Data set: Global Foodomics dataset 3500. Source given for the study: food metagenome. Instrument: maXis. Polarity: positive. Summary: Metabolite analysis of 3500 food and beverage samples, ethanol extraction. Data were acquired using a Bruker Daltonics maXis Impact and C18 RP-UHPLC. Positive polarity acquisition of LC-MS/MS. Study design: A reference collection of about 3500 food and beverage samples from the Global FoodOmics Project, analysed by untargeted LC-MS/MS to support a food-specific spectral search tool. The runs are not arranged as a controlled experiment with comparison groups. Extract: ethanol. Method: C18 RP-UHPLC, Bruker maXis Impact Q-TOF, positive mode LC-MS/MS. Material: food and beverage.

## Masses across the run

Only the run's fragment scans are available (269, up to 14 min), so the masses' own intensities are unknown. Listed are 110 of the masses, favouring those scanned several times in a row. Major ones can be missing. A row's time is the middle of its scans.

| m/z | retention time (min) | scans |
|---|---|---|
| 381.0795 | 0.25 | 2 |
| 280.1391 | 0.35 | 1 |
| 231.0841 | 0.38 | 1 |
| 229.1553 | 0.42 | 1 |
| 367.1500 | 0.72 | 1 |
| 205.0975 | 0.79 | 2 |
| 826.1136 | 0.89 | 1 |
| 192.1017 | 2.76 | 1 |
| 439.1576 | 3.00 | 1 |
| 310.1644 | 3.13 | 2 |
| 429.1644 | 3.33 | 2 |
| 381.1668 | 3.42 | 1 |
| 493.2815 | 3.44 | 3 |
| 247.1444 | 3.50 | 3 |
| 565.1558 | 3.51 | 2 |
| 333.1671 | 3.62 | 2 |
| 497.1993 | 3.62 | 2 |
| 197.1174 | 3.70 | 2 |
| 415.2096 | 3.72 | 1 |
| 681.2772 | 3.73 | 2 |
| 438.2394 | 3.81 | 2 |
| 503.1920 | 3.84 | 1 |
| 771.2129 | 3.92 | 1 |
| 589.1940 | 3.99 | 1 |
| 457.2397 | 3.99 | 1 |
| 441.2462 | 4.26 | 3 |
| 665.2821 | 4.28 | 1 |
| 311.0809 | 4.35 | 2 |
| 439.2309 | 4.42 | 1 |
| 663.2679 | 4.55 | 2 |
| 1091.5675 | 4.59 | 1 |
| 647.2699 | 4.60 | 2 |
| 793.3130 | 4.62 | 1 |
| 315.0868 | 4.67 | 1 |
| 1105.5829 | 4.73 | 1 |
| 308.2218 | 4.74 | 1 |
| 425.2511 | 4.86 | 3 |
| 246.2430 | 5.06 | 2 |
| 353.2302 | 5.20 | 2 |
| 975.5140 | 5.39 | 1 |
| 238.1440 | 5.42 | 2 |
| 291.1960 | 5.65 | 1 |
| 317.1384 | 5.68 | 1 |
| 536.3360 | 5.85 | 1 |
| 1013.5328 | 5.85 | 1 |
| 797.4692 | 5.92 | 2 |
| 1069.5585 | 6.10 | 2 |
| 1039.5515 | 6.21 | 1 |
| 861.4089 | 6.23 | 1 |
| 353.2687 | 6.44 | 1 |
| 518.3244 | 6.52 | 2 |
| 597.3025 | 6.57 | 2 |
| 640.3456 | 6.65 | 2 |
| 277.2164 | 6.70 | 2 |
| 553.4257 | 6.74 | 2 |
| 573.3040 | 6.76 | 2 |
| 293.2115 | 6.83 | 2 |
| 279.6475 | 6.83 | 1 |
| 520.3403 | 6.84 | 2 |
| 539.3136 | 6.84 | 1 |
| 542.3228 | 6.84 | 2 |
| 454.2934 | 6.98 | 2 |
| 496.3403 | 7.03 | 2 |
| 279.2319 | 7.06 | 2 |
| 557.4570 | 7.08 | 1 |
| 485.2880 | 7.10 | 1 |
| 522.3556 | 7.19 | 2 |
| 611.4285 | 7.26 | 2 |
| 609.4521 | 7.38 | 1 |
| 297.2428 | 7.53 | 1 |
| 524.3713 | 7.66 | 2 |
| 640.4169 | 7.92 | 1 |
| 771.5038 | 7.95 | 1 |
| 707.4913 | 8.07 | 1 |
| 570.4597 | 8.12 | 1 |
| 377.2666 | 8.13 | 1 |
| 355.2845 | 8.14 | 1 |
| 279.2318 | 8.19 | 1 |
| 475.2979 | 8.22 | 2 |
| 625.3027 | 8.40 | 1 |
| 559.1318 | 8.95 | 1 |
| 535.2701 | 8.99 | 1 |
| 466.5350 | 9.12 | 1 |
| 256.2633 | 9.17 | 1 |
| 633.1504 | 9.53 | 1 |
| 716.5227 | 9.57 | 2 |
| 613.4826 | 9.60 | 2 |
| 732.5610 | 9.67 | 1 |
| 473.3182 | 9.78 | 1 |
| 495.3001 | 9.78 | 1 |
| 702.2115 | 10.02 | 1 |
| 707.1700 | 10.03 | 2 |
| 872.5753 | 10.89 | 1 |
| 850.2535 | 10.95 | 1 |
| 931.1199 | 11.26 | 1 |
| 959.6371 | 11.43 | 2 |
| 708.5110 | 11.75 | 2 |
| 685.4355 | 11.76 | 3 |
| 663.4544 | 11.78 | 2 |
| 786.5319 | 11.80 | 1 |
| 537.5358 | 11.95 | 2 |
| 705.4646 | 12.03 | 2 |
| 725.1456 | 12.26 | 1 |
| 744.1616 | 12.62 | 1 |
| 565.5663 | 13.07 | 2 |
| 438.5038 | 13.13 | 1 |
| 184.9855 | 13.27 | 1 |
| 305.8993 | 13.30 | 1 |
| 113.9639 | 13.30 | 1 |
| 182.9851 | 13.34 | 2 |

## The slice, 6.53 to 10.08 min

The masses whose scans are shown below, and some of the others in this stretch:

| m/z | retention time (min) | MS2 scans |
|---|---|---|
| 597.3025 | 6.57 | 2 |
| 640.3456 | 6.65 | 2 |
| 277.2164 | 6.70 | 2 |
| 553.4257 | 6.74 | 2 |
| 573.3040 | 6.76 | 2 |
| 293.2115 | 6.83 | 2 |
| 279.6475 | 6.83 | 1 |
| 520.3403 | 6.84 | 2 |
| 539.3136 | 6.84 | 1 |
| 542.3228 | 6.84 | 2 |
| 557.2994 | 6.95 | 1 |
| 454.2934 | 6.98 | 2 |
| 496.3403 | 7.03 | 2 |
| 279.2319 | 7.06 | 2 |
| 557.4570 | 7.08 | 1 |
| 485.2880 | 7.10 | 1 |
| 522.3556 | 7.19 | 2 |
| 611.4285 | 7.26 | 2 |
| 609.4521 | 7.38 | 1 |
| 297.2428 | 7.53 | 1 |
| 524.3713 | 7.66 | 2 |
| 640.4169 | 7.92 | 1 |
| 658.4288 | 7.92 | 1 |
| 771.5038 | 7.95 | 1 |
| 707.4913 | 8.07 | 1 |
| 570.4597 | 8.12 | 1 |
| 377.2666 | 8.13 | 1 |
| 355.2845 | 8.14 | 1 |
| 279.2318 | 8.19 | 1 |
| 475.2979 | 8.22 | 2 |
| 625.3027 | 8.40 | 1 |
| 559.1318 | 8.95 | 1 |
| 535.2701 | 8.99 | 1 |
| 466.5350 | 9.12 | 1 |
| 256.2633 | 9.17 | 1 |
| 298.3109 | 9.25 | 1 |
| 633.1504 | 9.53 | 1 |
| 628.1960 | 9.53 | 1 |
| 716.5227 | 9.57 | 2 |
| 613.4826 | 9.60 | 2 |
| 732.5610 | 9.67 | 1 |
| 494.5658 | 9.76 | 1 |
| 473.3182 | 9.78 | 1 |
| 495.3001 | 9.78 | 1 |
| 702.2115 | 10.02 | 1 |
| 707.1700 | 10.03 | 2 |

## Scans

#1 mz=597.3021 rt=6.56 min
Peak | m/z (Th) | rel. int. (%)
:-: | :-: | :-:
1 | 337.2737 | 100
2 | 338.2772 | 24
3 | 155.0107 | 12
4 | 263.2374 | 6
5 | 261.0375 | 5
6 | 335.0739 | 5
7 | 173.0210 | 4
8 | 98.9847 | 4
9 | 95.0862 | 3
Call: Tentatively the lipid LPI 18:2 (C27H49O12P, [M+H]+).
Fragment ions:
337.2737: C21H37O3+
335.0739: C9H20O11P+
263.2374: C18H31O+
261.0375: C6H14O9P+
173.0210: C3H10O6P+
155.0107: C3H8O5P+

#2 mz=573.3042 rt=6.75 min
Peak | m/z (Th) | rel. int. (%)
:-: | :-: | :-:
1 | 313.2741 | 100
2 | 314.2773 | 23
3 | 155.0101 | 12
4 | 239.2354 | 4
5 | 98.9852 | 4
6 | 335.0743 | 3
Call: Probably LPI 16:0, C25H49O12P, as [M+H]+.
Fragment ions:
313.2741: C19H37O3+
155.0101: C3H8O5P+

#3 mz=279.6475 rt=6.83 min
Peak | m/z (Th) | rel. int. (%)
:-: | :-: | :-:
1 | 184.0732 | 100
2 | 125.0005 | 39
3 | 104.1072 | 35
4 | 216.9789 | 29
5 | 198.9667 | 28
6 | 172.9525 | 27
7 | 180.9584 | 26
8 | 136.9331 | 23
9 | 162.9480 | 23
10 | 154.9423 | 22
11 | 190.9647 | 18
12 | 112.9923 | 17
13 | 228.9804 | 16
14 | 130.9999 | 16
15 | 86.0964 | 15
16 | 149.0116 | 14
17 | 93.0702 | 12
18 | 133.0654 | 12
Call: Likely inorganic or metal-containing ion. This scan alone may not settle the call.

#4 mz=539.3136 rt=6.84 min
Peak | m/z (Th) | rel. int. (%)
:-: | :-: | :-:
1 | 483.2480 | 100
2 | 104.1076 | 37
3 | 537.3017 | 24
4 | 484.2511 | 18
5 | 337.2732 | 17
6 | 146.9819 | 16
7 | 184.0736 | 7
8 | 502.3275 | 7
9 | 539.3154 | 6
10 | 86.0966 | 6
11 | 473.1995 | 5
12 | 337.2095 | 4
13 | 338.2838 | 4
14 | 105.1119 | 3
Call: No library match. No formula scored well. Fragments with one fitting formula: 104.1076 C5H14NO+, 86.0966 C5H12N+. Commonly read as 104.1076 (choline), though other structures fit.

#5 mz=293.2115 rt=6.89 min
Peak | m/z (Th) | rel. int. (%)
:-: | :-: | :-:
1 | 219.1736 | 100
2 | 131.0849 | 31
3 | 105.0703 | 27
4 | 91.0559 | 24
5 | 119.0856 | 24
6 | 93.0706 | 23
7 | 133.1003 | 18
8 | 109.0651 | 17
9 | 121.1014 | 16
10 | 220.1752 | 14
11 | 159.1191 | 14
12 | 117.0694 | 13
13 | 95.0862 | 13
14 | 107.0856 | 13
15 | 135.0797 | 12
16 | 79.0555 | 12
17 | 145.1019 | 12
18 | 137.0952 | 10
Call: Likely formula C18H28O3 ([M+H]+, ion C18H29O3+). This scan alone may not settle the call.
Fragment ions:
145.1019: C11H13+
135.0797: C9H11O+
131.0849: C10H11+
121.1014: C9H13+
119.0856: C9H11+
117.0694: C9H9+
109.0651: C7H9O+
107.0856: C8H11+
105.0703: C8H9+
95.0862: C7H11+
93.0706: C7H9+

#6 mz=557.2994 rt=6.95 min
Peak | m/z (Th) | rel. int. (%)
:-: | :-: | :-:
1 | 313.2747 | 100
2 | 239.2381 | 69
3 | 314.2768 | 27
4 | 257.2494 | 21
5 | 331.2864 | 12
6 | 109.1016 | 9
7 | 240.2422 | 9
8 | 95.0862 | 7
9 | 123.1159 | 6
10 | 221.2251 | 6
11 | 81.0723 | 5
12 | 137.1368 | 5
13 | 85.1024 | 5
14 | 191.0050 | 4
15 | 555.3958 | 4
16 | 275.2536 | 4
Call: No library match. No formula scored well. Fragments with one fitting formula: 109.1016 C8H13+, 95.0862 C7H11+.

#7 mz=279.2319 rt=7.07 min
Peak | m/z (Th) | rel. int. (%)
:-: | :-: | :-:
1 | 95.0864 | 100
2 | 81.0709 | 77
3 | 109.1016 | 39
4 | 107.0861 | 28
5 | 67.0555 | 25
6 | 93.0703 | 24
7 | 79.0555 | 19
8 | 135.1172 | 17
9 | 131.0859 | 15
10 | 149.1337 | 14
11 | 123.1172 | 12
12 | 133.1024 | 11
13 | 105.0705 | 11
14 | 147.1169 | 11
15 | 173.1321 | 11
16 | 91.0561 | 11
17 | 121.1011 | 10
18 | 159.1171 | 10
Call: Probably FA 18:3, C18H30O2, as [M+H]+.
Fragment ions:
149.1337: C11H17+
147.1169: C11H15+
135.1172: C10H15+
133.1024: C10H13+
131.0859: C10H11+
123.1172: C9H15+
121.1011: C9H13+
109.1016: C8H13+
107.0861: C8H11+
105.0705: C8H9+
95.0864: C7H11+
93.0703: C7H9+
81.0709: C6H9+

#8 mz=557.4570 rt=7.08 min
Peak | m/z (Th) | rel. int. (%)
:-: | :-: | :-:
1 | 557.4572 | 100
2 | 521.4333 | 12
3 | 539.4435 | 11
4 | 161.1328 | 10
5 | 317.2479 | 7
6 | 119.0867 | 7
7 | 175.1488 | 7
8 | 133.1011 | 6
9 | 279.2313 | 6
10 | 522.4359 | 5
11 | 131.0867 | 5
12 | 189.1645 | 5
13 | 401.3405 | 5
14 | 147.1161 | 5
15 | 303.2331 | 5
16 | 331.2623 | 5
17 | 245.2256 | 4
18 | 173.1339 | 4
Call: Elutes with scan 7, and the two masses fit one molecule, C18H30O2, as [M+H]+ there and [2M+H]+ here. That would make the ion C36H61O4+.
Fragment ions:
557.4572: precursor
401.3405: C27H45O2+
317.2479: C21H33O2+
303.2331: C20H31O2+
279.2313: C18H31O2+
189.1645: C14H21+
175.1488: C13H19+
161.1328: C12H17+
147.1161: C11H15+
133.1011: C10H13+
131.0867: C10H11+
119.0867: C9H11+

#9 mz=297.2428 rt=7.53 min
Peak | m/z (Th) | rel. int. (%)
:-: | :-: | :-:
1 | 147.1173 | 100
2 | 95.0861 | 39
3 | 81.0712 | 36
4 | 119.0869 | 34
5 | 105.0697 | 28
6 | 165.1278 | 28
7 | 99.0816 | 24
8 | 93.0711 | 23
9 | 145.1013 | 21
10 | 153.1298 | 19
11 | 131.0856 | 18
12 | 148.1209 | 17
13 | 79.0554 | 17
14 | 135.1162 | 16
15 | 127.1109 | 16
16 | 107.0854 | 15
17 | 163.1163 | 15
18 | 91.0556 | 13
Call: Ion formula C18H33O3+; adduct and structure open. This scan alone may not settle the call.
Fragment ions:
165.1278: C11H17O+
147.1173: C11H15+
145.1013: C11H13+
135.1162: C10H15+
131.0856: C10H11+
107.0854: C8H11+
105.0697: C8H9+
99.0816: C6H11O+
95.0861: C7H11+

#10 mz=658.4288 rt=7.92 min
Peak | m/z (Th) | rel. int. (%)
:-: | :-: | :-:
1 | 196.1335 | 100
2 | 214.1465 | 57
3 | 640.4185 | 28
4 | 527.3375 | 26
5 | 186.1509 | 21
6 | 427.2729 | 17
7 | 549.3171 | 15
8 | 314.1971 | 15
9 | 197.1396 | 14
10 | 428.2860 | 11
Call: Likely formula C33H59N3O10 ([M+H]+, ion C33H60N3O10+).
Structure candidates for C33H59N3O10 [M+H]+, most likely first:
CC(C)C(O)C(=O)N(C)C(C(=O)OC(C(=O)N(C)C(C(=O)OC(C(=O)N(C)C(C(=O)O)C(C)C)C(C)C)C(C)C)C(C)C)C(C)C (in silico): 0.20
other: 0.80
Fragment ions:
640.4185: C33H58N3O9+ (H2O lost)
527.3375: C32H47O6+
428.2860: C19H42NO9+
314.1971: C16H28NO5+
214.1465: C14H18N2+•
196.1335: C11H18NO2+

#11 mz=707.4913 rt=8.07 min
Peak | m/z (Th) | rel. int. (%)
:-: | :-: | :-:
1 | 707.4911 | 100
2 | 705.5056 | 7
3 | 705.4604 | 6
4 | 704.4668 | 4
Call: Ion formula probably C35H72NaO12+. This ion alone may not settle the call.

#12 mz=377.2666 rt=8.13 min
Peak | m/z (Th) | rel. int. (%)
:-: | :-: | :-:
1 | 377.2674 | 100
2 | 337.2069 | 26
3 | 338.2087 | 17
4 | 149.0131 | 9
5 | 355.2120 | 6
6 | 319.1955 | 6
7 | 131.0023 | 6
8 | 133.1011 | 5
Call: Ion formula C21H38NaO4+; adduct and structure open. This ion alone may not settle the call.

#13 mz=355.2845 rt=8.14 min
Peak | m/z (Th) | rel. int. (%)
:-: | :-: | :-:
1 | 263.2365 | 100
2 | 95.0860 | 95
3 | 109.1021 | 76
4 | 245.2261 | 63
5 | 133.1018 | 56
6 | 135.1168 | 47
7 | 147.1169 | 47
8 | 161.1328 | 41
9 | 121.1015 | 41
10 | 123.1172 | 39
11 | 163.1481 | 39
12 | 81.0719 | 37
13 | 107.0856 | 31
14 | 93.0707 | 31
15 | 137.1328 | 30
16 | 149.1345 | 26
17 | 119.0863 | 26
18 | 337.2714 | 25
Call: Likely formula C21H38O4 ([M+H]+, ion C21H39O4+).
Fragment ions:
263.2365: C18H31O+ (C3H8O3 lost)
245.2261: C18H29+
163.1481: C12H19+
161.1328: C12H17+
147.1169: C11H15+
137.1328: C10H17+
135.1168: C10H15+
133.1018: C10H13+
123.1172: C9H15+
121.1015: C9H13+
119.0863: C9H11+
109.1021: C8H13+
107.0856: C8H11+
95.0860: C7H11+
93.0707: C7H9+

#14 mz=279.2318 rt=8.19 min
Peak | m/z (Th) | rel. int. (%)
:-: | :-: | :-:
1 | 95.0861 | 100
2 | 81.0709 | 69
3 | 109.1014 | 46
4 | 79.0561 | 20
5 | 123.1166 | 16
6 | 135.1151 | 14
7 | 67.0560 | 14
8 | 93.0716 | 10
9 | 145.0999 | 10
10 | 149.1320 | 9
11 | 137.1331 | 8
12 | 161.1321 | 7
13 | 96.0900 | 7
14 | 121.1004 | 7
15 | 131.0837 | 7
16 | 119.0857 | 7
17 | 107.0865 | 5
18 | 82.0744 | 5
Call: Ion formula C18H31O2+; adduct and structure open. This scan alone may not settle the call.
Fragment ions:
161.1321: C12H17+
149.1320: C11H17+
137.1331: C10H17+
123.1166: C9H15+
119.0857: C9H11+
109.1014: C8H13+
107.0865: C8H11+
95.0861: C7H11+
81.0709: C6H9+

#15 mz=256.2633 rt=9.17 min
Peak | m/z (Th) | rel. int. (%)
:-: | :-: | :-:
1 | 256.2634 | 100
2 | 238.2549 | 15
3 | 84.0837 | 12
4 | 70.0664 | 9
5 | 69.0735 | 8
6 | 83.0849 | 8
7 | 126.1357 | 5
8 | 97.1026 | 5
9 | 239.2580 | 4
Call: Ion formula C16H34NO+; adduct and structure open. This scan alone may not settle the call.

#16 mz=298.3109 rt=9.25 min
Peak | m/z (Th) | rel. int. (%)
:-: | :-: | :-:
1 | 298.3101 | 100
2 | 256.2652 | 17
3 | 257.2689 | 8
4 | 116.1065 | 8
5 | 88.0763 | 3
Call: Ion formula C19H40NO+; adduct and structure open.

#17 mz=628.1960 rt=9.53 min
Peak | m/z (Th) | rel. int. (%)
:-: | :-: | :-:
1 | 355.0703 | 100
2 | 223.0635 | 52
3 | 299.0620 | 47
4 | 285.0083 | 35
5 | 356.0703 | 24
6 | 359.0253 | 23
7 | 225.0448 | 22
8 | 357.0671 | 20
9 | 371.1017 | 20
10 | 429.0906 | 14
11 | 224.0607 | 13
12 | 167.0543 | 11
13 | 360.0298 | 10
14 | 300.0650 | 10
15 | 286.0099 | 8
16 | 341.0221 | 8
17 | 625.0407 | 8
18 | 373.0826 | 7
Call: Likely siloxane background ion.

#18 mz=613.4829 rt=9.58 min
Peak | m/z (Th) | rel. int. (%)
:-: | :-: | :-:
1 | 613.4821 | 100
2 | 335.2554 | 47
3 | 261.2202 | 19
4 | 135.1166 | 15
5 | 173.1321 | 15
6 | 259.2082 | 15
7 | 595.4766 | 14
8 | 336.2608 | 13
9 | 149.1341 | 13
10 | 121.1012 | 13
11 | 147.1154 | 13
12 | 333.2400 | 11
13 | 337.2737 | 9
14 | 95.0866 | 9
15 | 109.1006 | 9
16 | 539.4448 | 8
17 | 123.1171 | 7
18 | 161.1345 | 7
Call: Ion formula C39H65O5+; adduct and structure open. This scan alone may not settle the call.

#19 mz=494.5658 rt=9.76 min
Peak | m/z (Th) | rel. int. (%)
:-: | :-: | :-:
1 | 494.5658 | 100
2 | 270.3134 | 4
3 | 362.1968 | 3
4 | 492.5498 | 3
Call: Ion formula probably C34H72N+.

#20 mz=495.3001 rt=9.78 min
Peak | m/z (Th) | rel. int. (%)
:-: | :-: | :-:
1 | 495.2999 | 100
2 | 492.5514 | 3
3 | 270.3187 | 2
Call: Ion formula probably C33H39N2O2+. This scan alone may not settle the call.

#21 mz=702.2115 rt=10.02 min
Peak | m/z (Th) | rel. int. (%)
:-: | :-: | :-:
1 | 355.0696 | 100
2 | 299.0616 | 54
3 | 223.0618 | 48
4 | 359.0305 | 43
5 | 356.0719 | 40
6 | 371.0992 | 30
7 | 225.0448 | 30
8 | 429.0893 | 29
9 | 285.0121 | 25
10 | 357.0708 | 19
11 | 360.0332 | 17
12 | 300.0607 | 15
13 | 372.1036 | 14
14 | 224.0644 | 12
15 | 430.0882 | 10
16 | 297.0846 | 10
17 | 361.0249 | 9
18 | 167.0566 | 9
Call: Likely siloxane background ion.

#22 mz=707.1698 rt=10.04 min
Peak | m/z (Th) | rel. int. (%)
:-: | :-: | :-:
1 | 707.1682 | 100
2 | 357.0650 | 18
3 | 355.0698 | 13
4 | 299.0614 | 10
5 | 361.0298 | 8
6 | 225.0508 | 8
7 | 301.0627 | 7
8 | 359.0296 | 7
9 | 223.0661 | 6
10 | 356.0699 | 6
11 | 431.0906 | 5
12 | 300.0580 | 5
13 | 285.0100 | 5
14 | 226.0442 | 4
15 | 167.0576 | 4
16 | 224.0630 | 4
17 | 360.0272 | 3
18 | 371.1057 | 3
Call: Likely siloxane background ion. This scan alone may not settle the call.

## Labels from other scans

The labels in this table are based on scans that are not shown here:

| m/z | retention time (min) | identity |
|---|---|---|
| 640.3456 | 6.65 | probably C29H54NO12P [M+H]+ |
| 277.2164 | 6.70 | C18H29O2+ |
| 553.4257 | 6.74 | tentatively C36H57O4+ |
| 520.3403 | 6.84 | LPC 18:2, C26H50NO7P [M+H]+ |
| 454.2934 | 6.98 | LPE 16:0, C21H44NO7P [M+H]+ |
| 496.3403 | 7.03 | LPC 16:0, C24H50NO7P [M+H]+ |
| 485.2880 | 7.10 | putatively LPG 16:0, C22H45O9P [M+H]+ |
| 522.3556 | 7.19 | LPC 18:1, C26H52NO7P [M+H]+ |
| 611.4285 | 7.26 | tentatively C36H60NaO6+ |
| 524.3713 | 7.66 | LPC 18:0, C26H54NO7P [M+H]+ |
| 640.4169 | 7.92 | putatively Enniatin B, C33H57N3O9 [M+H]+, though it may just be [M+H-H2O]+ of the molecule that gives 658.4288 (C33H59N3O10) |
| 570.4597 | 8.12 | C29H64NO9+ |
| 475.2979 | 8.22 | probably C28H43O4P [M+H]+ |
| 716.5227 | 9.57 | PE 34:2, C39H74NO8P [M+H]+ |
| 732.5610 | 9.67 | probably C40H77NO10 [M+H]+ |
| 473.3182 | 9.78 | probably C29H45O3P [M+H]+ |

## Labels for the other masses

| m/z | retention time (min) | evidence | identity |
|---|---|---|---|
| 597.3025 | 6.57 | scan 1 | tentatively LPI 18:2, C27H49O12P [M+H]+ |
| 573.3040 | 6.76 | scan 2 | likely LPI 16:0, C25H49O12P [M+H]+ |
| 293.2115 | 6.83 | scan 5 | probably C18H28O3 [M+H]+ |
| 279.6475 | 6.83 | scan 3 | probably an inorganic or metal-containing ion |
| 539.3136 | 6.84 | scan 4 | unassigned |
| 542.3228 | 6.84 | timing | probably [M+Na]+ of the molecule that gives 520.3403 (LPC 18:2) |
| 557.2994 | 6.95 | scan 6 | unassigned |
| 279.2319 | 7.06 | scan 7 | likely FA 18:3, C18H30O2 [M+H]+ |
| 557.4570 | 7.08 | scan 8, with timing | probably [2M+H]+ of the molecule that gives 279.2319 (likely FA 18:3) |
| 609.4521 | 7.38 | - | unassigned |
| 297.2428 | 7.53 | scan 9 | probably C18H33O3+ |
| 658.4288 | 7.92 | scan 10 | probably C33H59N3O10 [M+H]+ |
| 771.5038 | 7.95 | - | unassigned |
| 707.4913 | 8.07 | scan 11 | tentatively C35H72NaO12+ |
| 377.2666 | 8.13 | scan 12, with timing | probably [M+Na]+ of the molecule that gives 355.2845 (C21H38O4) |
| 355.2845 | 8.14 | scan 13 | probably C21H38O4 [M+H]+ |
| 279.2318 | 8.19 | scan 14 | probably C18H31O2+ |
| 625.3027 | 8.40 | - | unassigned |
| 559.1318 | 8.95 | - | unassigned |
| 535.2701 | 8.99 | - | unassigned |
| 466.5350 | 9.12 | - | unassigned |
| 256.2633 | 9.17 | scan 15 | probably C16H34NO+ |
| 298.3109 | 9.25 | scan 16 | probably C19H40NO+ |
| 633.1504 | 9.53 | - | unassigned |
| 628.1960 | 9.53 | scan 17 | probably a siloxane background ion |
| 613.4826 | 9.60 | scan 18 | probably C39H65O5+ |
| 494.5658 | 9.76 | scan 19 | tentatively C34H72N+ |
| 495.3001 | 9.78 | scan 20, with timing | tentatively C33H39N2O2+, though it may just be [M+Na]+ of the molecule that gives 473.3182 (C29H45O3P) |
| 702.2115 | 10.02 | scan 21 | probably a siloxane background ion |
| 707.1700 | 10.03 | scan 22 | probably a siloxane background ion |

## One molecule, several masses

- At 6.84 min, 2 masses probably come from one molecule, LPC 18:2 (C26H50NO7P): 520.3403 [M+H]+ and 542.3228 [M+Na]+.
- At 7.06 min, 2 masses probably come from one molecule, likely FA 18:3 (C18H30O2): 279.2319 [M+H]+ and 557.4570 [2M+H]+.
- At 8.14 min, 2 masses probably come from one molecule, C21H38O4: 355.2845 [M+H]+ and 377.2666 [M+Na]+.